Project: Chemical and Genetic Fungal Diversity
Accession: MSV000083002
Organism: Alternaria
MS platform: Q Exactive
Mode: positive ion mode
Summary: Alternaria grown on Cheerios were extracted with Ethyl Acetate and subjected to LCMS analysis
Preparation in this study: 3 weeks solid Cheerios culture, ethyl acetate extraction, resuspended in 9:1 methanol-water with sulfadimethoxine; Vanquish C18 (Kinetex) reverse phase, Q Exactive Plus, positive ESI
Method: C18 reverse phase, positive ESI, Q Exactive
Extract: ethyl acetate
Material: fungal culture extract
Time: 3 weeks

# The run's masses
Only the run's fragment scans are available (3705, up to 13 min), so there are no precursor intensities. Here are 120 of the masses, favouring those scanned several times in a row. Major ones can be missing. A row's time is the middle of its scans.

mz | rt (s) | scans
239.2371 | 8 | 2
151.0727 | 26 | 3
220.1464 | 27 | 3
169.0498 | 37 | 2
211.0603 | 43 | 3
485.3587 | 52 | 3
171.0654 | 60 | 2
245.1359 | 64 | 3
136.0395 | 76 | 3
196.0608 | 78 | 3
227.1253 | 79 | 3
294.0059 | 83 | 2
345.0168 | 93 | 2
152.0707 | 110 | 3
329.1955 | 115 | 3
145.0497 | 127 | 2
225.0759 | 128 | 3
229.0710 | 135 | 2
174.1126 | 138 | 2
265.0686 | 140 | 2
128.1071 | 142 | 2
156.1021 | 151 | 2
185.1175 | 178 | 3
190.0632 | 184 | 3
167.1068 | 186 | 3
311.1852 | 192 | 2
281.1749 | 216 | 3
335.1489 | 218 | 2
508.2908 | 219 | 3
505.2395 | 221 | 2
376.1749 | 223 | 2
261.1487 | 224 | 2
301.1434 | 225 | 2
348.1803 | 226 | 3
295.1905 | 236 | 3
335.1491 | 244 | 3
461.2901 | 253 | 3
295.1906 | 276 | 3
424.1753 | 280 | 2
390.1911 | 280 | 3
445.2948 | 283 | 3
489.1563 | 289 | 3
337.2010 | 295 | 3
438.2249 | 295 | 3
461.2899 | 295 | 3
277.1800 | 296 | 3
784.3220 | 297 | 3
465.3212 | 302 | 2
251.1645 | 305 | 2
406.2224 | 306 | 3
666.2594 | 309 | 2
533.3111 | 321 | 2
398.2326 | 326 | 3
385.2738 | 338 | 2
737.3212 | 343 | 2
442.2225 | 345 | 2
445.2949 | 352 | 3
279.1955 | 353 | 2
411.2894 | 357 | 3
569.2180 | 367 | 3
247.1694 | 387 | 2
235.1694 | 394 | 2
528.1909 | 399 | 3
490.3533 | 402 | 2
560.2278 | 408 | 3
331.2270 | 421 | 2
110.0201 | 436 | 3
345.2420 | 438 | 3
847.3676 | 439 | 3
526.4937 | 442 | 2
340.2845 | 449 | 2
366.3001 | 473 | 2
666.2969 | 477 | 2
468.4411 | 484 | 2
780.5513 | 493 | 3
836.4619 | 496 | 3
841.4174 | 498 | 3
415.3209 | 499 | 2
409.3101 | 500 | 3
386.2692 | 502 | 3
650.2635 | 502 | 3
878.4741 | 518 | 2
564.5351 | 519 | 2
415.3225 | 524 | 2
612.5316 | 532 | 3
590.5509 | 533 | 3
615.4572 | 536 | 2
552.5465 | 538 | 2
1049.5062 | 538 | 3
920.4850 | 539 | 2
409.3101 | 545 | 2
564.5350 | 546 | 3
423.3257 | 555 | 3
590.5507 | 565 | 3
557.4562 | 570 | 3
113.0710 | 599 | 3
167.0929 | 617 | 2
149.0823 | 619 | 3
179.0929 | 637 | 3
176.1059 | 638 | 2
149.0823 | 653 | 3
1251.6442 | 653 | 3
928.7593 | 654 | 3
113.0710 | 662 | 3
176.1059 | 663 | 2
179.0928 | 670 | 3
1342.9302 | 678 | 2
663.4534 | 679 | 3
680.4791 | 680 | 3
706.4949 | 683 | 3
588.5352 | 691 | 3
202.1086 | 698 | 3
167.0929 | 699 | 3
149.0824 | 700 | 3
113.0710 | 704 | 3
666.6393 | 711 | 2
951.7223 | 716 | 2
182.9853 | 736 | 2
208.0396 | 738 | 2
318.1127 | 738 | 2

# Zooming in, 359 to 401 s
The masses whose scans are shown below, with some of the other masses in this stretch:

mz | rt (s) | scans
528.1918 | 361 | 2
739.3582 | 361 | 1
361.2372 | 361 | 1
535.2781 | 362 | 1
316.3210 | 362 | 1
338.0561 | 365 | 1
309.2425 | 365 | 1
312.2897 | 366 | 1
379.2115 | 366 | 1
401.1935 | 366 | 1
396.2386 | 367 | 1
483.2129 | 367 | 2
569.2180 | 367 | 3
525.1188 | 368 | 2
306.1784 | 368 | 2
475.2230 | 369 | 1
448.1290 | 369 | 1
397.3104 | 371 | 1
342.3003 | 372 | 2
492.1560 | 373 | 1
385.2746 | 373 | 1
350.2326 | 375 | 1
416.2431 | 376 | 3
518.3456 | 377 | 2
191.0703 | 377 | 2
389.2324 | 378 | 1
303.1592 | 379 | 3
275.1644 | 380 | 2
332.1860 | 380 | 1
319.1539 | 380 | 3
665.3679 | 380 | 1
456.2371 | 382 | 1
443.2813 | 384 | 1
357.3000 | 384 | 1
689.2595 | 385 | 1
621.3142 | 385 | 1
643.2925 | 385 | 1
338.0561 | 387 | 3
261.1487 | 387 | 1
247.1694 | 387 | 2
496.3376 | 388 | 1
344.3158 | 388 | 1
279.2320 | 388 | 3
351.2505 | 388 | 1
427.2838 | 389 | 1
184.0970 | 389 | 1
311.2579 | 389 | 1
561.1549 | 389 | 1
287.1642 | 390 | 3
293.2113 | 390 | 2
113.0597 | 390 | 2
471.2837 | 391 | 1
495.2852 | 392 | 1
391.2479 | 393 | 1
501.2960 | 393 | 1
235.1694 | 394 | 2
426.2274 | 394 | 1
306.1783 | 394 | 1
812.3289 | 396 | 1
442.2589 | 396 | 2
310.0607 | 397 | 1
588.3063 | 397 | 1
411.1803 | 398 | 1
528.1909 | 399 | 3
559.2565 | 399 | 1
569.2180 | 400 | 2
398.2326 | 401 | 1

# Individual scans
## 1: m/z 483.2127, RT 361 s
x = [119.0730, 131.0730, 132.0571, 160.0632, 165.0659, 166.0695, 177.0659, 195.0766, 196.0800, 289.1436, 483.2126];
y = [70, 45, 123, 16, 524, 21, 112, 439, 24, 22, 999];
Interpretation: Ion formula probably C26H31N2O7+.
Fragment ions:
m/z 483.2126 C26H31N2O7+ (precursor)
m/z 289.1436 C17H21O4+
m/z 195.0766 C9H11N2O3+
m/z 177.0659 C9H9N2O2+
m/z 165.0659 C8H9N2O2+
m/z 132.0571 C9H8O+•
m/z 119.0730 C8H9N+•

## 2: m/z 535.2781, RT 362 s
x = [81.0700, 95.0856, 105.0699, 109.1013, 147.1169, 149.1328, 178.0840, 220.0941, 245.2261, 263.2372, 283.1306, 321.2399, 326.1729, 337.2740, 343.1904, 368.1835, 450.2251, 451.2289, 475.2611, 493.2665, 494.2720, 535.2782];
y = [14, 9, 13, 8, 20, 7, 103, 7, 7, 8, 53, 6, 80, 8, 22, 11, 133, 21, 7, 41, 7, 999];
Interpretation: C29H40N2NaO6+; most likely C29H40N2O6 as [M+Na]+. No structure assigned.
Fragment ions:
m/z 535.2782 C29H40N2NaO6+ (precursor)
m/z 493.2665 C27H38N2NaO5+
m/z 450.2251 C25H33NNaO5+
m/z 368.1835 C20H27NNaO4+
m/z 343.1904 C21H27O4+
m/z 337.2740 C21H37O3+
m/z 326.1729 C18H25NNaO3+
m/z 321.2399 C18H34NaO3+
m/z 283.1306 C16H20NaO3+
m/z 263.2372 C18H31O+
m/z 245.2261 C18H29+
m/z 220.0941 C10H15NNaO3+
m/z 178.0840 C8H13NNaO2+
m/z 149.1328 C11H17+
m/z 147.1169 C11H15+
m/z 109.1013 C8H13+
m/z 105.0699 C8H9+
m/z 95.0856 C7H11+
m/z 81.0700 C6H9+

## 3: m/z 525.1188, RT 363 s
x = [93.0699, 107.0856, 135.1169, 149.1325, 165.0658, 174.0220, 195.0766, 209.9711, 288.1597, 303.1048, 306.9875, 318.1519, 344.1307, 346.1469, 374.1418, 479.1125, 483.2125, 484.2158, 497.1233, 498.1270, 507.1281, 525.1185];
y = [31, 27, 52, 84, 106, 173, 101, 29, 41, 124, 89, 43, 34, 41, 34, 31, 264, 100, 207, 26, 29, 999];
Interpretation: Mass differences fit CO to 497.1233, CH2O2 to 479.1125. Fragments with one fitting formula: 149.1325 C11H17+, 135.1169 C10H15+, 107.0856 C8H11+, 93.0699 C7H9+. Formula: undetermined. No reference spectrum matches.

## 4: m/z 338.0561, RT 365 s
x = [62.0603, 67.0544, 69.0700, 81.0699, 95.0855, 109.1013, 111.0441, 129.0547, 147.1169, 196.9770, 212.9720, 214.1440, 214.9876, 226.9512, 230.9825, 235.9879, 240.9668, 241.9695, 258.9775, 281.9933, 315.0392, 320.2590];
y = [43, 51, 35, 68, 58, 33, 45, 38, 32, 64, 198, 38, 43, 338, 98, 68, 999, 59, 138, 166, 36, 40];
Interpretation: Reads as inorganic or metal-containing ion.

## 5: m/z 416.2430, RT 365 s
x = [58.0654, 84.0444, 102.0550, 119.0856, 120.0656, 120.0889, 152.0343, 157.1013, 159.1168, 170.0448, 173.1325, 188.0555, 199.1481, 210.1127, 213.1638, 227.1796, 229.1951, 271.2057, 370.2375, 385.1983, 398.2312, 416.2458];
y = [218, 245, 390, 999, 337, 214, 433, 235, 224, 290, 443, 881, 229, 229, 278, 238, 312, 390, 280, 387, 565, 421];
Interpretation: C24H34NO5+; most likely C24H33NO5 as [M+H]+. No structure assigned.
Fragment ions:
m/z 416.2458 C24H34NO5+ (precursor)
m/z 370.2375 C23H32NO3+
m/z 271.2057 C19H27O+
m/z 229.1951 C17H25+
m/z 227.1796 C17H23+
m/z 213.1638 C16H21+
m/z 210.1127 C11H16NO3+
m/z 199.1481 C15H19+
m/z 188.0555 C7H10NO5+
m/z 173.1325 C13H17+
m/z 170.0448 C7H8NO4+
m/z 159.1168 C12H15+
m/z 157.1013 C12H13+
m/z 152.0343 C7H6NO3+
m/z 120.0656 C4H10NO3+
m/z 119.0856 C9H11+
m/z 102.0550 C4H8NO2+
m/z 84.0444 C4H6NO+
m/z 58.0654 C3H8N+

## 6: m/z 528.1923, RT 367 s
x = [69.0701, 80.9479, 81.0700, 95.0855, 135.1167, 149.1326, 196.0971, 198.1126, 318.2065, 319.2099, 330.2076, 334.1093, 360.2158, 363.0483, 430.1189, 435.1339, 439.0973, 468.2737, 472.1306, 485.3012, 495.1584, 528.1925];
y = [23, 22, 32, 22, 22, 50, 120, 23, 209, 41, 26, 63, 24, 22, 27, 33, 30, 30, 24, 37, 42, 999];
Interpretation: Ion formula probably C29H24FN7NaO+. This scan alone may not settle the call.
Fragment ions:
m/z 528.1925 C29H24FN7NaO+ (precursor)
m/z 472.1306 C25H16FN7NaO+
m/z 439.0973 C26H13FN4NaO+
m/z 430.1189 C23H14FN7Na+
m/z 196.0971 C6H12FN5Na+
m/z 149.1326 C11H17+
m/z 135.1167 C10H15+
m/z 95.0855 C7H11+
m/z 81.0700 C6H9+
m/z 69.0701 C5H9+

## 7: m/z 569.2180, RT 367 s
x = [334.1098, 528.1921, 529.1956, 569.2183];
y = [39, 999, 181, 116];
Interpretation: Ion formula probably C31H27FN8NaO+. Another ion of the same compound would help confirm this.
Fragment ions:
m/z 569.2183 C31H27FN8NaO+ (precursor)
m/z 528.1921 C29H24FN7NaO+

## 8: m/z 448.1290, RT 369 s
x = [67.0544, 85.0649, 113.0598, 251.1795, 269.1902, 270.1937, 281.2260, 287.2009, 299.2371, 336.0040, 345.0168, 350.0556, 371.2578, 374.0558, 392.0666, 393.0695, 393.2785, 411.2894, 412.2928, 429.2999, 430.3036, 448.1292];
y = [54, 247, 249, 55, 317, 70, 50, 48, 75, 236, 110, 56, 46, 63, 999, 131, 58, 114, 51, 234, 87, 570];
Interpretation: Mass differences fit C4H8 to 392.0666. Fragments with one fitting formula: 113.0598 C6H9O2+, 85.0649 C5H9O+, 67.0544 C5H7+. Ranked ion formulas (unconfirmed): C18H28NO8P2+, score 0.19. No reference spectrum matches.

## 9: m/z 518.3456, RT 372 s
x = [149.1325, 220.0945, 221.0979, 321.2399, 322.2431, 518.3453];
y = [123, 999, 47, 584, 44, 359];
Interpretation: Ion formula probably C28H49NNaO6+.
Fragment ions:
m/z 518.3453 C28H49NNaO6+ (precursor)
m/z 321.2399 C18H34NaO3+
m/z 220.0945 C10H15NNaO3+
m/z 149.1325 C11H17+

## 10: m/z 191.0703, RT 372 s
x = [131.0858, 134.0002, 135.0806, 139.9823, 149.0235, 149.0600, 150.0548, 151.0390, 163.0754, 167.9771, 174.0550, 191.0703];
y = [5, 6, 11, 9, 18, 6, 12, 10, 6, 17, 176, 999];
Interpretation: The ion is C11H11O3+. This scan alone may not settle the call.

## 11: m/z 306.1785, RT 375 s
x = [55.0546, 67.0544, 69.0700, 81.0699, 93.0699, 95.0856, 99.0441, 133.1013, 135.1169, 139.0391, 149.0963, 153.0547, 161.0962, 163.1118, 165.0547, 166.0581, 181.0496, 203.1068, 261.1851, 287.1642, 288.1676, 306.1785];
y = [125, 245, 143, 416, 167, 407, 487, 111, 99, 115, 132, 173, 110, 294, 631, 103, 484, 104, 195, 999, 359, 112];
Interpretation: Fragments with one fitting formula: 163.1118 C11H15O+, 153.0547 C8H9O3+, 149.0963 C10H13O+, 139.0391 C7H7O3+, 135.1169 C10H15+, 133.1013 C10H13+, 99.0441 C5H7O2+, 95.0856 C7H11+, 93.0699 C7H9+, 81.0699 C6H9+, 69.0700 C5H9+, 67.0544 C5H7+, 55.0546 C4H7+. Formula: undetermined. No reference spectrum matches.

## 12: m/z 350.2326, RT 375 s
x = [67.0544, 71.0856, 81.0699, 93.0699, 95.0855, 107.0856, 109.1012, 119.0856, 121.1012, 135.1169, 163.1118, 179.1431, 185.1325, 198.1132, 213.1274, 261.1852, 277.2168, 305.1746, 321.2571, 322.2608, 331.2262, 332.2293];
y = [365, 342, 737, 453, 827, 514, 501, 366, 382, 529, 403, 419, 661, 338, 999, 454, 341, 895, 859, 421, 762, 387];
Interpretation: Ion formula probably C20H32NO4+.
Fragment ions:
m/z 305.1746 C18H25O4+
m/z 277.2168 C18H29O2+
m/z 261.1852 C17H25O2+
m/z 198.1132 C10H16NO3+
m/z 185.1325 C14H17+
m/z 179.1431 C12H19O+
m/z 163.1118 C11H15O+
m/z 135.1169 C10H15+
m/z 121.1012 C9H13+
m/z 119.0856 C9H11+
m/z 109.1012 C8H13+
m/z 107.0856 C8H11+
m/z 95.0855 C7H11+
m/z 93.0699 C7H9+
m/z 81.0699 C6H9+
m/z 71.0856 C5H11+
m/z 67.0544 C5H7+

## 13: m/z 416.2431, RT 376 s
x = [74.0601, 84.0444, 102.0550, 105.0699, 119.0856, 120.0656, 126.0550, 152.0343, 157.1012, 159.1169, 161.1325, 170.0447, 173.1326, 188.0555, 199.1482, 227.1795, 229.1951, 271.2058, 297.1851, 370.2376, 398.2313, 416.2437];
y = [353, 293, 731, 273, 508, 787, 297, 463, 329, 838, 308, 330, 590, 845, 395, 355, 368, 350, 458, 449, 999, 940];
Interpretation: C24H34NO5+; most likely C24H33NO5 as [M+H]+. No structure assigned.
Fragment ions:
m/z 416.2437 C24H34NO5+ (precursor)
m/z 370.2376 C23H32NO3+
m/z 297.1851 C20H25O2+
m/z 271.2058 C19H27O+
m/z 229.1951 C17H25+
m/z 227.1795 C17H23+
m/z 199.1482 C15H19+
m/z 188.0555 C7H10NO5+
m/z 173.1326 C13H17+
m/z 170.0447 C7H8NO4+
m/z 161.1325 C12H17+
m/z 159.1169 C12H15+
m/z 157.1012 C12H13+
m/z 152.0343 C7H6NO3+
m/z 126.0550 C6H8NO2+
m/z 120.0656 C4H10NO3+
m/z 119.0856 C9H11+
m/z 105.0699 C8H9+
m/z 102.0550 C4H8NO2+
m/z 84.0444 C4H6NO+
m/z 74.0601 C3H8NO+

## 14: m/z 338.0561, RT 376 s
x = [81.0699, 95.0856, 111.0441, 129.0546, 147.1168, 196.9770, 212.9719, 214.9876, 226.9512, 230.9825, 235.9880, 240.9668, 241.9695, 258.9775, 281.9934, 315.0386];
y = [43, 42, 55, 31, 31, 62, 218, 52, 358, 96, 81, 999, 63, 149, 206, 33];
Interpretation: Reads as inorganic or metal-containing ion.

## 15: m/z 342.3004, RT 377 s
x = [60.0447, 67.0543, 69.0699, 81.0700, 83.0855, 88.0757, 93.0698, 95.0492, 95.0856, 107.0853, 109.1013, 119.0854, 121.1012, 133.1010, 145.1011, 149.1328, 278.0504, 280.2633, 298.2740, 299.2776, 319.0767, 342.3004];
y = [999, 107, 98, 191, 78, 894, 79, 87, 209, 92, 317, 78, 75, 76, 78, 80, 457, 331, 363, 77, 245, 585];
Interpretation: Ion formula probably C20H40NO3+.
Fragment ions:
m/z 342.3004 C20H40NO3+ (precursor)
m/z 298.2740 C18H36NO2+
m/z 280.2633 C18H34NO+
m/z 149.1328 C11H17+
m/z 145.1011 C11H13+
m/z 133.1010 C10H13+
m/z 121.1012 C9H13+
m/z 119.0854 C9H11+
m/z 109.1013 C8H13+
m/z 107.0853 C8H11+
m/z 95.0856 C7H11+
m/z 95.0492 C6H7O+
m/z 93.0698 C7H9+
m/z 88.0757 C4H10NO+
m/z 83.0855 C6H11+
m/z 81.0700 C6H9+
m/z 69.0699 C5H9+
m/z 67.0543 C5H7+
m/z 60.0447 C2H6NO+

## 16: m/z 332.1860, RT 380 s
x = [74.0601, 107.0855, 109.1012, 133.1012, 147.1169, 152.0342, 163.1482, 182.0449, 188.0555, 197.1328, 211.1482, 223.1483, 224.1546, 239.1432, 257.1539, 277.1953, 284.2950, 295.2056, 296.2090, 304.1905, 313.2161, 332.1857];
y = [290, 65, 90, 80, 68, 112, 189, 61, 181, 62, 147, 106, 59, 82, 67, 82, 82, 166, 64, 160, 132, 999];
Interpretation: The ion is C19H26NO4+. This scan alone may not settle the call.
Fragment ions:
m/z 332.1857 C19H26NO4+ (precursor)
m/z 304.1905 C18H26NO3+
m/z 257.1539 C17H21O2+
m/z 239.1432 C17H19O+
m/z 223.1483 C17H19+
m/z 211.1482 C16H19+
m/z 197.1328 C15H17+
m/z 182.0449 C8H8NO4+
m/z 163.1482 C12H19+
m/z 152.0342 C7H6NO3+
m/z 147.1169 C11H15+
m/z 133.1012 C10H13+
m/z 109.1012 C8H13+
m/z 107.0855 C8H11+
m/z 74.0601 C3H8NO+

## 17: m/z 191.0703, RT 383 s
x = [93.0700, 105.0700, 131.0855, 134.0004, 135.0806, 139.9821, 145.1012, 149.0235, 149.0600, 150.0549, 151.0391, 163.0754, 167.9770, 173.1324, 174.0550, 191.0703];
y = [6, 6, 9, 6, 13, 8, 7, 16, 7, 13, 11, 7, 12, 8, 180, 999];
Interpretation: Ion formula probably C11H11O3+. This scan alone may not settle the call.

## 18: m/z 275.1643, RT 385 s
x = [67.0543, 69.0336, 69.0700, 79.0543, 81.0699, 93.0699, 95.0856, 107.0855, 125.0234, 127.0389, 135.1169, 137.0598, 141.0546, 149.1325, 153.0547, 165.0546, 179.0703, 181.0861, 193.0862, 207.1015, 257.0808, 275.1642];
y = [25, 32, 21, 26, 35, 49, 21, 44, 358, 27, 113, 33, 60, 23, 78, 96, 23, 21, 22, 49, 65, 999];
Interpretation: C17H23O3+; most likely C17H22O3 as [M+H]+. No structure assigned.
Fragment ions:
m/z 275.1642 C17H23O3+ (precursor)
m/z 207.1015 C12H15O3+
m/z 193.0862 C11H13O3+
m/z 181.0861 C10H13O3+
m/z 179.0703 C10H11O3+
m/z 165.0546 C9H9O3+
m/z 153.0547 C8H9O3+
m/z 149.1325 C11H17+
m/z 141.0546 C7H9O3+
m/z 137.0598 C8H9O2+
m/z 135.1169 C10H15+
m/z 127.0389 C6H7O3+
m/z 125.0234 C6H5O3+
m/z 107.0855 C8H11+
m/z 95.0856 C7H11+
m/z 93.0699 C7H9+
m/z 81.0699 C6H9+
m/z 79.0543 C6H7+
m/z 69.0700 C5H9+
m/z 69.0336 C4H5O+
m/z 67.0543 C5H7+
Chance of each structure for C17H22O3 [M+H]+:
Cc1c(O)cc(C2C(C)C=CC3CCCCC32)oc1=O: 24%
CC=CC=CCCCCC=Cc1cc(O)c(C)c(=O)o1: 19%
none of these: 57%

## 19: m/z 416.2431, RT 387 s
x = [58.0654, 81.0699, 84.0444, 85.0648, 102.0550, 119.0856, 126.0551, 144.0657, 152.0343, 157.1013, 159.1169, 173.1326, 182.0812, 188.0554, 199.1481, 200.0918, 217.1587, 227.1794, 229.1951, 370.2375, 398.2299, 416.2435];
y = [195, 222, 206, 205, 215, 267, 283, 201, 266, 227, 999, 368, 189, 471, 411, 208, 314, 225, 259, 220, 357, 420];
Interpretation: C24H34NO5+; most likely C24H33NO5 as [M+H]+. No structure assigned.
Fragment ions:
m/z 416.2435 C24H34NO5+ (precursor)
m/z 370.2375 C23H32NO3+
m/z 229.1951 C17H25+
m/z 227.1794 C17H23+
m/z 217.1587 C15H21O+
m/z 200.0918 C9H14NO4+
m/z 199.1481 C15H19+
m/z 188.0554 C7H10NO5+
m/z 182.0812 C9H12NO3+
m/z 173.1326 C13H17+
m/z 159.1169 C12H15+
m/z 157.1013 C12H13+
m/z 152.0343 C7H6NO3+
m/z 144.0657 C6H10NO3+
m/z 126.0551 C6H8NO2+
m/z 119.0856 C9H11+
m/z 102.0550 C4H8NO2+
m/z 85.0648 C5H9O+
m/z 84.0444 C4H6NO+
m/z 81.0699 C6H9+
m/z 58.0654 C3H8N+

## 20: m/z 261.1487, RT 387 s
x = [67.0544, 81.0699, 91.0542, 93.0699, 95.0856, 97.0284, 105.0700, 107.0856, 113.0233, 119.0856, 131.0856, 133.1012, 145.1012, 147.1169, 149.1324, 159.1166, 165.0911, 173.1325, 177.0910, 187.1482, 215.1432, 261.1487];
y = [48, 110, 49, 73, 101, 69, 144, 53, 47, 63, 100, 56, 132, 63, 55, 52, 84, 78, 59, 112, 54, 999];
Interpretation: The ion is C16H21O3+.
Fragment ions:
m/z 261.1487 C16H21O3+ (precursor)
m/z 215.1432 C15H19O+
m/z 187.1482 C14H19+
m/z 177.0910 C11H13O2+
m/z 173.1325 C13H17+
m/z 165.0911 C10H13O2+
m/z 159.1166 C12H15+
m/z 149.1324 C11H17+
m/z 147.1169 C11H15+
m/z 145.1012 C11H13+
m/z 133.1012 C10H13+
m/z 131.0856 C10H11+
m/z 119.0856 C9H11+
m/z 113.0233 C5H5O3+
m/z 107.0856 C8H11+
m/z 105.0700 C8H9+
m/z 97.0284 C5H5O2+
m/z 95.0856 C7H11+
m/z 93.0699 C7H9+
m/z 91.0542 C7H7+
m/z 81.0699 C6H9+
m/z 67.0544 C5H7+

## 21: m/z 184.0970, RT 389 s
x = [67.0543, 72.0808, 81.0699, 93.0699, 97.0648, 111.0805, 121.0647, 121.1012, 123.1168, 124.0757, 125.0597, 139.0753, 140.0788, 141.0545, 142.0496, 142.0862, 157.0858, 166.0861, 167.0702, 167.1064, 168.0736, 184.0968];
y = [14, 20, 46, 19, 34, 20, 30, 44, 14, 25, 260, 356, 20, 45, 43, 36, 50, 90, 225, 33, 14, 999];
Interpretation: The ion is C9H14NO3+.
Fragment ions:
m/z 184.0968 C9H14NO3+ (precursor)
m/z 167.0702 C9H11O3+
m/z 166.0861 C9H12NO2+
m/z 157.0858 C8H13O3+
m/z 142.0862 C7H12NO2+
m/z 142.0496 C6H8NO3+
m/z 141.0545 C7H9O3+
m/z 139.0753 C8H11O2+
m/z 125.0597 C7H9O2+
m/z 124.0757 C7H10NO+
m/z 121.0647 C8H9O+
m/z 111.0805 C7H11O+
m/z 97.0648 C6H9O+
m/z 93.0699 C7H9+
m/z 81.0699 C6H9+
m/z 72.0808 C4H10N+

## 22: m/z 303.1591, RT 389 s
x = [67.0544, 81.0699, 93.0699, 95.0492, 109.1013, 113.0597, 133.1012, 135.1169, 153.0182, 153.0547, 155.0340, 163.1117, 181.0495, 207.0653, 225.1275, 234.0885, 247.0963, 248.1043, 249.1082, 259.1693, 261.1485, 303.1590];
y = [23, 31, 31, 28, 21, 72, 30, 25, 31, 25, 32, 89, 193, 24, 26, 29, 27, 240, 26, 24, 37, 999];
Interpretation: The ion is C18H23O4+.
Fragment ions:
m/z 303.1590 C18H23O4+ (precursor)
m/z 261.1485 C16H21O3+
m/z 259.1693 C17H23O2+
m/z 248.1043 C14H16O4+•
m/z 247.0963 C14H15O4+
m/z 234.0885 C13H14O4+•
m/z 225.1275 C16H17O+
m/z 207.0653 C11H11O4+
m/z 181.0495 C9H9O4+
m/z 163.1117 C11H15O+
m/z 155.0340 C7H7O4+
m/z 153.0547 C8H9O3+
m/z 153.0182 C7H5O4+
m/z 135.1169 C10H15+
m/z 133.1012 C10H13+
m/z 113.0597 C6H9O2+
m/z 109.1013 C8H13+
m/z 95.0492 C6H7O+
m/z 93.0699 C7H9+
m/z 81.0699 C6H9+
m/z 67.0544 C5H7+

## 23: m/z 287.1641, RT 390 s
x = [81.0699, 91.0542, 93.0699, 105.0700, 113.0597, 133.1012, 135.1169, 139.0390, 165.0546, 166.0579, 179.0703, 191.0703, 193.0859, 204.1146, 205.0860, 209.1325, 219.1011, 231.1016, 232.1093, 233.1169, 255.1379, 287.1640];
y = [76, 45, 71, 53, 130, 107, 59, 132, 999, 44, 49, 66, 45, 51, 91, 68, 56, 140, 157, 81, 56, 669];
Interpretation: The ion is C18H23O3+.
Fragment ions:
m/z 287.1640 C18H23O3+ (precursor)
m/z 255.1379 C17H19O2+
m/z 233.1169 C14H17O3+
m/z 232.1093 C14H16O3+•
m/z 231.1016 C14H15O3+
m/z 219.1011 C13H15O3+
m/z 209.1325 C16H17+
m/z 205.0860 C12H13O3+
m/z 193.0859 C11H13O3+
m/z 191.0703 C11H11O3+
m/z 179.0703 C10H11O3+
m/z 165.0546 C9H9O3+
m/z 139.0390 C7H7O3+
m/z 135.1169 C10H15+
m/z 133.1012 C10H13+
m/z 113.0597 C6H9O2+
m/z 105.0700 C8H9+
m/z 93.0699 C7H9+
m/z 91.0542 C7H7+
m/z 81.0699 C6H9+

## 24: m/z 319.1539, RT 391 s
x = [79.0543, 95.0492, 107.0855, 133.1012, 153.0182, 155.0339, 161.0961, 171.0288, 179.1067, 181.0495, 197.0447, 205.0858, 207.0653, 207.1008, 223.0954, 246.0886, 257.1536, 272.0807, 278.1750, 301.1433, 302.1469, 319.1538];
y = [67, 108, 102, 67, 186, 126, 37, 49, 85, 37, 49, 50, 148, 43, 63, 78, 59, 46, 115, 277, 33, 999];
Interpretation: C18H23O5+; most likely C18H22O5 as [M+H]+. No structure assigned.
Fragment ions:
m/z 319.1538 C18H23O5+ (precursor)
m/z 301.1433 C18H21O4+
m/z 257.1536 C17H21O2+
m/z 246.0886 C14H14O4+•
m/z 207.1008 C12H15O3+
m/z 207.0653 C11H11O4+
m/z 205.0858 C12H13O3+
m/z 197.0447 C9H9O5+
m/z 181.0495 C9H9O4+
m/z 179.1067 C11H15O2+
m/z 171.0288 C7H7O5+
m/z 161.0961 C11H13O+
m/z 155.0339 C7H7O4+
m/z 153.0182 C7H5O4+
m/z 133.1012 C10H13+
m/z 107.0855 C8H11+
m/z 95.0492 C6H7O+
m/z 79.0543 C6H7+

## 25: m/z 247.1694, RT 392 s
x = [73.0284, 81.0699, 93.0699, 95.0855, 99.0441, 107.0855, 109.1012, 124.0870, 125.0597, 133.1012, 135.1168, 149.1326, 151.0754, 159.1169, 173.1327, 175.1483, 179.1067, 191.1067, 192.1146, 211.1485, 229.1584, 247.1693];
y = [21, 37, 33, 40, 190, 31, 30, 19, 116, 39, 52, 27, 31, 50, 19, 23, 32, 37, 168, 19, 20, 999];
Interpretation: The ion is C16H23O2+.
Fragment ions:
m/z 247.1693 C16H23O2+ (precursor)
m/z 229.1584 C16H21O+
m/z 211.1485 C16H19+
m/z 192.1146 C12H16O2+•
m/z 191.1067 C12H15O2+
m/z 179.1067 C11H15O2+
m/z 175.1483 C13H19+
m/z 173.1327 C13H17+
m/z 159.1169 C12H15+
m/z 151.0754 C9H11O2+
m/z 149.1326 C11H17+
m/z 135.1168 C10H15+
m/z 133.1012 C10H13+
m/z 125.0597 C7H9O2+
m/z 109.1012 C8H13+
m/z 107.0855 C8H11+
m/z 99.0441 C5H7O2+
m/z 95.0855 C7H11+
m/z 93.0699 C7H9+
m/z 81.0699 C6H9+
m/z 73.0284 C3H5O2+

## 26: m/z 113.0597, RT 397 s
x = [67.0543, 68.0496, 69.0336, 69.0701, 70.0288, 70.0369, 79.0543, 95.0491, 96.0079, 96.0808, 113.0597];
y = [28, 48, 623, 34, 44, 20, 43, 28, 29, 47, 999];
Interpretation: The ion is C6H9O2+. Possibly formed in the source.
Fragment ions:
m/z 113.0597 C6H9O2+ (precursor)
m/z 95.0491 C6H7O+
m/z 69.0701 C5H9+
m/z 69.0336 C4H5O+
m/z 67.0543 C5H7+

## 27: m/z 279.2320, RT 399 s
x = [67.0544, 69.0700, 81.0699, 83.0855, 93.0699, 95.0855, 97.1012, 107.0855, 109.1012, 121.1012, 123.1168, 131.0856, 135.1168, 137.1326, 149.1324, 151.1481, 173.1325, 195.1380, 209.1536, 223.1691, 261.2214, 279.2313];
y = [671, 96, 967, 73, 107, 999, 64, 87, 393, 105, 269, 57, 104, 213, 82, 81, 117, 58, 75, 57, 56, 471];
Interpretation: The ion is C18H31O2+. Likely class: Fatty Acyls.
Fragment ions:
m/z 279.2313 C18H31O2+ (precursor)
m/z 261.2214 C18H29O+
m/z 223.1691 C14H23O2+
m/z 209.1536 C13H21O2+
m/z 195.1380 C12H19O2+
m/z 151.1481 C11H19+
m/z 149.1324 C11H17+
m/z 137.1326 C10H17+
m/z 135.1168 C10H15+
m/z 131.0856 C10H11+
m/z 123.1168 C9H15+
m/z 121.1012 C9H13+
m/z 109.1012 C8H13+
m/z 107.0855 C8H11+
m/z 97.1012 C7H13+
m/z 95.0855 C7H11+
m/z 93.0699 C7H9+
m/z 83.0855 C6H11+
m/z 81.0699 C6H9+
m/z 69.0700 C5H9+
m/z 67.0544 C5H7+

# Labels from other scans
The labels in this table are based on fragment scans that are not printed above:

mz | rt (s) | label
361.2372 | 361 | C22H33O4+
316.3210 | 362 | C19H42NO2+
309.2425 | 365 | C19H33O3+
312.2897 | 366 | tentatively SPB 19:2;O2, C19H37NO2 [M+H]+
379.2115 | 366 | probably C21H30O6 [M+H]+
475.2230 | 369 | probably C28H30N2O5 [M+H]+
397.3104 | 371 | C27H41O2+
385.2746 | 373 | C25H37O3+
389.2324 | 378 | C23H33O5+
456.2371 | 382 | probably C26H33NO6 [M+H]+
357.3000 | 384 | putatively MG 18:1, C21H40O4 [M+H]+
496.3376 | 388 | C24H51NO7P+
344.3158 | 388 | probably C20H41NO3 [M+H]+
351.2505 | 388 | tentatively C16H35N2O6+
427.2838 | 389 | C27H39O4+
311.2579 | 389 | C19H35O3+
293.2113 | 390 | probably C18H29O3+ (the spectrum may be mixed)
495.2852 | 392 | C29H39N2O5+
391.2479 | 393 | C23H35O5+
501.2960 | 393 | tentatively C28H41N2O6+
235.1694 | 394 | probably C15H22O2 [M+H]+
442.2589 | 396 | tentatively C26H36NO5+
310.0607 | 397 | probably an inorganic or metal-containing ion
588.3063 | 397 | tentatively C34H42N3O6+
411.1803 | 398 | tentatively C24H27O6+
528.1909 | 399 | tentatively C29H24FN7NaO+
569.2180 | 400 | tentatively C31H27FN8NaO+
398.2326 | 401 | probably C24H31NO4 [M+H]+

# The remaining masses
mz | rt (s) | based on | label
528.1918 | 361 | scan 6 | tentatively C29H24FN7NaO+
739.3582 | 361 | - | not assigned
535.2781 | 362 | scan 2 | probably C29H40N2O6 [M+Na]+
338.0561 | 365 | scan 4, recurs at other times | probably an inorganic or metal-containing ion (perhaps background, or a peak's tail)
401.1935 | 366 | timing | probably [M+Na]+ of the molecule that gives 379.2115 (C21H30O6)
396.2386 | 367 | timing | probably [M+NH4]+ of the molecule that gives 379.2115 (C21H30O6)
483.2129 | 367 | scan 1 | tentatively C26H31N2O7+
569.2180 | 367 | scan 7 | tentatively C31H27FN8NaO+
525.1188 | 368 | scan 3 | not assigned
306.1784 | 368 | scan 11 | not assigned
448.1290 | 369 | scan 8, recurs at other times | not assigned (perhaps background, or a peak's tail)
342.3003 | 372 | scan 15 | tentatively C20H40NO3+
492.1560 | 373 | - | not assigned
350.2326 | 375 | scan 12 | tentatively C20H32NO4+
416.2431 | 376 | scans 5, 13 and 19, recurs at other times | probably C24H33NO5 [M+H]+ (perhaps background, or a peak's tail)
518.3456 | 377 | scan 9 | tentatively C28H49NNaO6+
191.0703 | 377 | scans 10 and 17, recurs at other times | probably C11H11O3+ (perhaps background, or a peak's tail)
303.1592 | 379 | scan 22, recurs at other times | C18H23O4+ (perhaps background, or a peak's tail)
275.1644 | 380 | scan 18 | probably C17H22O3 [M+H]+
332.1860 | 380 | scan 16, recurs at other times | probably C19H26NO4+ (perhaps background, or a peak's tail)
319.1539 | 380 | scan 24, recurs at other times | probably C18H22O5 [M+H]+ (perhaps background, or a peak's tail)
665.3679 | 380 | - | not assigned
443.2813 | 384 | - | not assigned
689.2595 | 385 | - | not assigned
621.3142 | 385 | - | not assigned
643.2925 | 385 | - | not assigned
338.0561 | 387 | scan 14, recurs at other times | probably an inorganic or metal-containing ion (perhaps background, or a peak's tail)
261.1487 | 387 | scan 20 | C16H21O3+
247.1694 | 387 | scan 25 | C16H23O2+
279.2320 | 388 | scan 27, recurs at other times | C18H31O2+ (perhaps background, or a peak's tail)
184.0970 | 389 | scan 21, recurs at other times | C9H14NO3+ (perhaps background, or a peak's tail)
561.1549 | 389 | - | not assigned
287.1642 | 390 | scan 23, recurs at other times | C18H23O3+ (perhaps background, or a peak's tail)
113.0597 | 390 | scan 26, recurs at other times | C6H9O2+ (perhaps background, or a peak's tail)
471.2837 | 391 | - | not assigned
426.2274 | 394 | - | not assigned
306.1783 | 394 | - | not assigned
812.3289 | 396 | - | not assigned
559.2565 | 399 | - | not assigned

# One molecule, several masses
- At 366 s, 3 masses probably come from one molecule, C21H30O6: 379.2115 [M+H]+, 401.1935 [M+Na]+ and 396.2386 [M+NH4]+.